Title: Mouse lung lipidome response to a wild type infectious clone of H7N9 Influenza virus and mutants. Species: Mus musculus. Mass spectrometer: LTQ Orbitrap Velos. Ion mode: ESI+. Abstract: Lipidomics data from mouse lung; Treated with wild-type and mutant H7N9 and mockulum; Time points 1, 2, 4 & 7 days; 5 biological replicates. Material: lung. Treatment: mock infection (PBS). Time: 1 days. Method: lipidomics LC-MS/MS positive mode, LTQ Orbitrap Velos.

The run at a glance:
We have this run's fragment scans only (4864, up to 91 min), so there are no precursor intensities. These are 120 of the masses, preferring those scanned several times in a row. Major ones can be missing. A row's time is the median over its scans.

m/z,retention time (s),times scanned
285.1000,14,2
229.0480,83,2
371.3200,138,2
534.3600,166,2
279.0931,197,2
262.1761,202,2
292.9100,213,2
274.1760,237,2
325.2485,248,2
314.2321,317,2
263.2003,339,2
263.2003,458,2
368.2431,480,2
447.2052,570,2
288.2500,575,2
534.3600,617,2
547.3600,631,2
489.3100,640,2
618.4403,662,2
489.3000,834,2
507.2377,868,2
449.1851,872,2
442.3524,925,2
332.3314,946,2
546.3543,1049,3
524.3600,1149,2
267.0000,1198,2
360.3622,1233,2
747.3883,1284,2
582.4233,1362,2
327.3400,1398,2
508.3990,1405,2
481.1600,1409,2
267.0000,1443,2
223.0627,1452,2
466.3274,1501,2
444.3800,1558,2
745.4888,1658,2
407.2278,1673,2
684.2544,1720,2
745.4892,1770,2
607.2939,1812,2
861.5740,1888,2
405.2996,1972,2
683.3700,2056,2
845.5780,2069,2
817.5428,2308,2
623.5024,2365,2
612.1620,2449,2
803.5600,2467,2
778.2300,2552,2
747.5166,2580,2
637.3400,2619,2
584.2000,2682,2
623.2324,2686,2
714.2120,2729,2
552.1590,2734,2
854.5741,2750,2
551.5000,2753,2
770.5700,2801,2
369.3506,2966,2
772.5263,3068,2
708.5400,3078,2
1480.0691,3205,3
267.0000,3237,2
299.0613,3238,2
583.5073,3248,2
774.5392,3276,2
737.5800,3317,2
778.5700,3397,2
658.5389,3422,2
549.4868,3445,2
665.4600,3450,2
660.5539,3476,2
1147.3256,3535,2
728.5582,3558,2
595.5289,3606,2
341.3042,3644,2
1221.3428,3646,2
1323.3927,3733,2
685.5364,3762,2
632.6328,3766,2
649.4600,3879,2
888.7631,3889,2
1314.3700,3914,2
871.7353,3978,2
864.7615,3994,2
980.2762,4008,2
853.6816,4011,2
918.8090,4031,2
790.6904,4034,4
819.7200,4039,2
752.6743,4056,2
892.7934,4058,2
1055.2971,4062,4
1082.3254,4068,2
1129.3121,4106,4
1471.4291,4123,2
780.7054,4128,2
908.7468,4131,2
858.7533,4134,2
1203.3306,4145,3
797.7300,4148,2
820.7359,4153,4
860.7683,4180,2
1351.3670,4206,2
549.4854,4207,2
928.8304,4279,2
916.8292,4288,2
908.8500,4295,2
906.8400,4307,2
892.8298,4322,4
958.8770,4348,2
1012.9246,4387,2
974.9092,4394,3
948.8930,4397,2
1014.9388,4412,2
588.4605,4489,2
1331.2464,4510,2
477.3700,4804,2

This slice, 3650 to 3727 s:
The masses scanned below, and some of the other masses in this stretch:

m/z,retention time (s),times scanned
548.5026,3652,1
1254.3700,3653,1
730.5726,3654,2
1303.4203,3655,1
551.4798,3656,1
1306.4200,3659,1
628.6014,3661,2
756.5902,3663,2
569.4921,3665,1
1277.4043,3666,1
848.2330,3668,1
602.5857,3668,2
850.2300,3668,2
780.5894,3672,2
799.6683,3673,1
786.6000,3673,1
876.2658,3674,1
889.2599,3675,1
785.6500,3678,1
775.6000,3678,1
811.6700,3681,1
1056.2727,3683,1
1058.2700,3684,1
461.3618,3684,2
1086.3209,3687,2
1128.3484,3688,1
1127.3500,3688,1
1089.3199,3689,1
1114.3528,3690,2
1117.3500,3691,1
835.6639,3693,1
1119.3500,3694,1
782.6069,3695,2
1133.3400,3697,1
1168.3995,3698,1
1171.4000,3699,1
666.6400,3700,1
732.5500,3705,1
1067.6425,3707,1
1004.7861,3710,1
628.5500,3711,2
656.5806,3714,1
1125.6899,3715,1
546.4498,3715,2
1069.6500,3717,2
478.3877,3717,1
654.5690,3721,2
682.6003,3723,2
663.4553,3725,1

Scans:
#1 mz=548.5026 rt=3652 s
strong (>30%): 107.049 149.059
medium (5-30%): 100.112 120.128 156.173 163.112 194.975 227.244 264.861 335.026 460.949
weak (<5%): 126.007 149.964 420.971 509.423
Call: Likely Irganox 1076, CCCCCCCCCCCCCCCCCCOC(=O)CCc1cc(C(C)(C)C)c(O)c(C(C)(C)C)c1 or a close isomer (C35H62O3, [M+NH4]+). Estimated probability 0.85. Class: Fatty Acyls.
Peak formulas, by exact mass:
107.049: C7H7O+
149.059: C9H9O2+
163.112: C11H15O+
Ranked candidates for C35H62O3 [M+NH4]+:
Irganox 1076, CCCCCCCCCCCCCCCCCCOC(=O)CCc1cc(C(C)(C)C)c(O)c(C(C)(C)C)c1: 45%
other: 55%

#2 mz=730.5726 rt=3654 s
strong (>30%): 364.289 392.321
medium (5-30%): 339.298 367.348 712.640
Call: The ion is C41H81NO7P+. Estimated probability 0.97. Class: Glycerophospholipids. A better scan would help confirm this.

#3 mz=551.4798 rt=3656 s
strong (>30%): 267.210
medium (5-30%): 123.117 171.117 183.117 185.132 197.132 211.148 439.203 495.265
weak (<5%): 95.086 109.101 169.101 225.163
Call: Tentative composition C38H63O2+. Estimated probability 0.55.
Peak formulas, by exact mass:
95.086: C7H11+
109.101: C8H13+
123.117: C9H15+
169.101: C13H13+
171.117: C13H15+
183.117: C14H15+
185.132: C14H17+
197.132: C15H17+
211.148: C16H19+
225.163: C17H21+
267.210: C20H27+
Ranked candidates for C38H62O2 [M+H]+:
CCCCCCCCCCCCCCCCCC(=O)OCC=C(C)C=CC=C(C)C=CC1=C(C)C=CCC1(C)C (in silico): 18%
other: 82%

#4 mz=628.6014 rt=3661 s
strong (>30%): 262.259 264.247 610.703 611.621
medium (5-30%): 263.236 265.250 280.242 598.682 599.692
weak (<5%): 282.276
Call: The ion is C42H78NO2+. A better scan would help confirm this. Some main peaks are unassigned, so the spectrum may be mixed.

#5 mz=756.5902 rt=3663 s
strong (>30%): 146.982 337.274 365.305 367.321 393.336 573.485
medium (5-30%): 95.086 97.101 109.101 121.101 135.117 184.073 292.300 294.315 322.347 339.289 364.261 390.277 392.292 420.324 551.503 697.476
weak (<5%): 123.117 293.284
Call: Tentative composition C43H83NO7P+. Estimated probability 0.69.
Peak formulas, by exact mass:
95.086: C7H11+
97.101: C7H13+
109.101: C8H13+
121.101: C9H13+
123.117: C9H15+
135.117: C10H15+
184.073: C5H15NO4P+
292.300: C20H38N+
293.284: C20H37O+
294.315: C20H40N+
322.347: C22H44N+
337.274: C21H37O3+
339.289: C21H39O3+
364.261: C18H39NO4P+
365.305: C23H41O3+
367.321: C23H43O3+
390.277: C20H41NO4P+
392.292: C20H43NO4P+
393.336: C25H45O3+
420.324: C22H47NO4P+
551.503: C35H67O4+
573.485: C37H65O4+

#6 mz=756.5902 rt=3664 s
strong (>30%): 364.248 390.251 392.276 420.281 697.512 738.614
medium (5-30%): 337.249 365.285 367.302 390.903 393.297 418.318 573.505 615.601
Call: Tentative composition C43H83NO7P+. A better scan would help confirm this.

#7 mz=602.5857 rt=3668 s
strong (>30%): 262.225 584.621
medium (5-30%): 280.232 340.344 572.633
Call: Tentative composition C40H76NO2+. A better scan would help confirm this. Some main peaks are unassigned, so the spectrum may be mixed.

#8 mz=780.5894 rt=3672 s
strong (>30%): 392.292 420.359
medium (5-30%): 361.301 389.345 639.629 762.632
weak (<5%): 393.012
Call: The ion is C45H83NO7P+. A better scan would help confirm this. Estimated probability 0.94.
Peak formulas, by exact mass:
392.292: C20H43NO4P+
420.359: C23H51NO3P+

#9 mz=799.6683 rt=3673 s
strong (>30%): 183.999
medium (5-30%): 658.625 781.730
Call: Tentative composition C46H92N2O6P+. A better scan would help confirm this.

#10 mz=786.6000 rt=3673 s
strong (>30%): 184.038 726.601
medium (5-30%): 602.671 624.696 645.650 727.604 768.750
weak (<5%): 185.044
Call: Tentative composition C44H85NO8P+. Estimated probability 0.64. Class: Glycerophospholipids.
Peak formulas, by exact mass:
184.038: C4H11NO5P+
185.044: C8H9O5+

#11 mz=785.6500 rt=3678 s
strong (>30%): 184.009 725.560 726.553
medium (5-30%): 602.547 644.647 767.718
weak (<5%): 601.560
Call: Tentative composition C45H90N2O6P+. A better scan would help confirm this. Some main peaks are unassigned, so the spectrum may be mixed.

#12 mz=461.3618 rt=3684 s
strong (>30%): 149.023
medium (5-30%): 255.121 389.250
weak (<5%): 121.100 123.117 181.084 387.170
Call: C29H49O4+; most likely C29H48O4 as [M+H]+. No structure assigned. Estimated probability 0.86. Class: Benzene and substituted derivatives. A better scan would help confirm this.
Peak formulas, by exact mass:
121.100: C9H13+
123.117: C9H15+
149.023: C8H5O3+
Ranked candidates for C29H48O4 [M+H]+:
1-O-decyl 2-O-undecyl benzene-1,2-dicarboxylate, CCCCCCCCCCCOC(=O)c1ccccc1C(=O)OCCCCCCCCCC: 13%
2-henicosoxycarbonylbenzoic acid, CCCCCCCCCCCCCCCCCCCCCOC(=O)c1ccccc1C(=O)O: 8%
other: 79%

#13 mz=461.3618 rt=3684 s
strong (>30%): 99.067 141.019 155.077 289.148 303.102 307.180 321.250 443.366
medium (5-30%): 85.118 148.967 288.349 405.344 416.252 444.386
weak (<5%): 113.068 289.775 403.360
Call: The ion is C29H49O4+. A better scan would help confirm this. Some main peaks are unassigned, so the spectrum may be mixed.

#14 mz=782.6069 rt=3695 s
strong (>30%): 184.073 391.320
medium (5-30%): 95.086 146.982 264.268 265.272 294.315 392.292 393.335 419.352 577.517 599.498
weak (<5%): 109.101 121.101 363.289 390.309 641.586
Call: Tentative composition C45H85NO7P+. Estimated probability 0.77.
Peak formulas, by exact mass:
95.086: C7H11+
109.101: C8H13+
121.101: C9H13+
184.073: C5H15NO4P+
264.268: C18H34N+
294.315: C20H40N+
363.289: C23H39O3+
391.320: C25H43O3+
392.292: C20H43NO4P+
393.335: C25H45O3+
419.352: C27H47O3+
577.517: C37H69O4+
641.586: C43H77O3+

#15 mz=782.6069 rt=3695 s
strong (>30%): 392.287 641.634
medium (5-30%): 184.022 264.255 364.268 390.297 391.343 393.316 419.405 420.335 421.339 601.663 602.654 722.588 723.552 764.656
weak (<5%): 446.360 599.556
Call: Tentative composition C45H85NO7P+. A better scan would help confirm this.

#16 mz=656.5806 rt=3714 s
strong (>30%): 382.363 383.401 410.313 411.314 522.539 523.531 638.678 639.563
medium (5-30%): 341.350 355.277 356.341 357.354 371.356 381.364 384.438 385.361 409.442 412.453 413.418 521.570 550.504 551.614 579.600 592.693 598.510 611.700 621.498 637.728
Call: Tentative composition C39H78NO6+.

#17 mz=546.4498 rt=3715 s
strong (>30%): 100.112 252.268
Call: Tentative composition C34H60NO4+. Estimated probability 0.58.
Peak formulas, by exact mass:
100.112: C6H14N+
252.268: C17H34N+

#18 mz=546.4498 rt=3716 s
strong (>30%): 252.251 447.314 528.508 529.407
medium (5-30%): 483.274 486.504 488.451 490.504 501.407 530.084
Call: The ion is C34H60NO4+. A better scan would help confirm this. Some main peaks are unassigned, so the spectrum may be mixed.

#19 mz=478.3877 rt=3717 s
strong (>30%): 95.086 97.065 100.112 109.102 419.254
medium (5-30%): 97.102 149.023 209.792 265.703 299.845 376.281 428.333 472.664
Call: Tentative composition C29H52NO4+. Estimated probability 0.76.
Peak formulas, by exact mass:
95.086: C7H11+
97.065: C6H9O+
97.102: C7H13+
100.112: C6H14N+
109.102: C8H13+
149.023: C8H5O3+

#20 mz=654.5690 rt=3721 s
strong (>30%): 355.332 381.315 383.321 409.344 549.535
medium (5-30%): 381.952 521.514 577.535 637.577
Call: The ion is C39H76NO6+. A better scan would help confirm this.

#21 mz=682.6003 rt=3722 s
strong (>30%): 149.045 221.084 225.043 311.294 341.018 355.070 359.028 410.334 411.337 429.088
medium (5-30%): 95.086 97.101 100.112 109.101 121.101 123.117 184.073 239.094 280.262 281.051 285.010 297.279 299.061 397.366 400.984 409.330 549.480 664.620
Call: Fragments with one fitting formula: 123.117 C9H15+, 121.101 C9H13+, 109.101 C8H13+, 100.112 C6H14N+, 97.101 C7H13+, 95.086 C7H11+.

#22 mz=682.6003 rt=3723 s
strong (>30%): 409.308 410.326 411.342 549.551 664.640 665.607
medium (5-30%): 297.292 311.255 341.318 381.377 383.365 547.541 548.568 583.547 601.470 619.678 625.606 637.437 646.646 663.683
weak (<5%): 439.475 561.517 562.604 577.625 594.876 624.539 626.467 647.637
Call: Reads as siloxane background ion. A better scan would help confirm this. Estimated probability 0.93.

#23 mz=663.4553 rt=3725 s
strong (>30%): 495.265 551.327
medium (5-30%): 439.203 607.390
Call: Likely Tris(2,4-di-tert-butylphenyl)phosphate, CC(C)(C)c1ccc(OP(=O)(Oc2ccc(C(C)(C)C)cc2C(C)(C)C)Oc2ccc(C(C)(C)C)cc2C(C)(C)C)c(C(C)(C)C)c1 (C42H63O4P, [M+H]+). Estimated probability 0.80. Class: Organic phosphoric acids and derivatives.
Peak formulas, by exact mass:
439.203: C26H32O4P+
495.265: C30H40O4P+
551.327: C34H48O4P+
607.390: C38H56O4P+
Ranked candidates for C42H63O4P [M+H]+:
Tris(2,4-di-tert-butylphenyl)phosphate, CC(C)(C)c1ccc(OP(=O)(Oc2ccc(C(C)(C)C)cc2C(C)(C)C)Oc2ccc(C(C)(C)C)cc2C(C)(C)C)c(C(C)(C)C)c1: 80%
tris(3,5-ditert-butylphenyl) phosphate, CC(C)(C)c1cc(OP(=O)(Oc2cc(C(C)(C)C)cc(C(C)(C)C)c2)Oc2cc(C(C)(C)C)cc(C(C)(C)C)c2)cc(C(C)(C)C)c1: 4%
other: 16%

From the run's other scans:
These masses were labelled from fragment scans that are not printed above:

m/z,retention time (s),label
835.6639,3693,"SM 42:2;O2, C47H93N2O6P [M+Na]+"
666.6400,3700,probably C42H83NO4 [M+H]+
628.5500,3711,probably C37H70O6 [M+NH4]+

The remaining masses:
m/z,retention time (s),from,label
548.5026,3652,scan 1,"likely Irganox 1076 or an isomer, C35H62O3 [M+NH4]+, usually a lab contaminant"
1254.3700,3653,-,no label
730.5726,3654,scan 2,probably C41H81NO7P+
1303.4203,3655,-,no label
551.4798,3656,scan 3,tentatively C38H63O2+
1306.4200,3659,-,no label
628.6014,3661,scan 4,probably C42H78NO2+ (the spectrum may be mixed)
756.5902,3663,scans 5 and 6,tentatively C43H83NO7P+
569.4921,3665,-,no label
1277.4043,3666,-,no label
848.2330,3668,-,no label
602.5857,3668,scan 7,tentatively C40H76NO2+ (the spectrum may be mixed)
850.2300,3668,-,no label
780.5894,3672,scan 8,probably C45H83NO7P+
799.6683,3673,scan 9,tentatively C46H92N2O6P+
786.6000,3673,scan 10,tentatively C44H85NO8P+
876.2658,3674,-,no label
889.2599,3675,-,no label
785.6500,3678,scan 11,tentatively C45H90N2O6P+ (the spectrum may be mixed)
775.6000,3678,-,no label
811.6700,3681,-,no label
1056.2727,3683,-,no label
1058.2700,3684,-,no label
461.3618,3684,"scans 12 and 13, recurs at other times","probably C29H48O4 [M+H]+ (perhaps background, or a peak's tail)"
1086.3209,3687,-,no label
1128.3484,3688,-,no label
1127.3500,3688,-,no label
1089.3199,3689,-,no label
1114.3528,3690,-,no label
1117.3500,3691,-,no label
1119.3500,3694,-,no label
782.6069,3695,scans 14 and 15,tentatively C45H85NO7P+
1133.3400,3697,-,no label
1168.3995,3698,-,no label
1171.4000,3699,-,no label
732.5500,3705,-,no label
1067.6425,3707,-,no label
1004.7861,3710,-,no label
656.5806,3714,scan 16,tentatively C39H78NO6+
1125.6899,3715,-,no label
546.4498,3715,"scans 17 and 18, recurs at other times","tentatively C34H60NO4+ (perhaps background, or a peak's tail)"
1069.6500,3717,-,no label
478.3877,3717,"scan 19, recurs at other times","tentatively C29H52NO4+ (perhaps background, or a peak's tail)"
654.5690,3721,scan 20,probably C39H76NO6+
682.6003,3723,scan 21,no label
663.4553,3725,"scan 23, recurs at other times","likely Tris(2,4-di-tert-butylphenyl)phosphate, C42H63O4P [M+H]+, usually a lab contaminant (perhaps background, or a peak's tail)"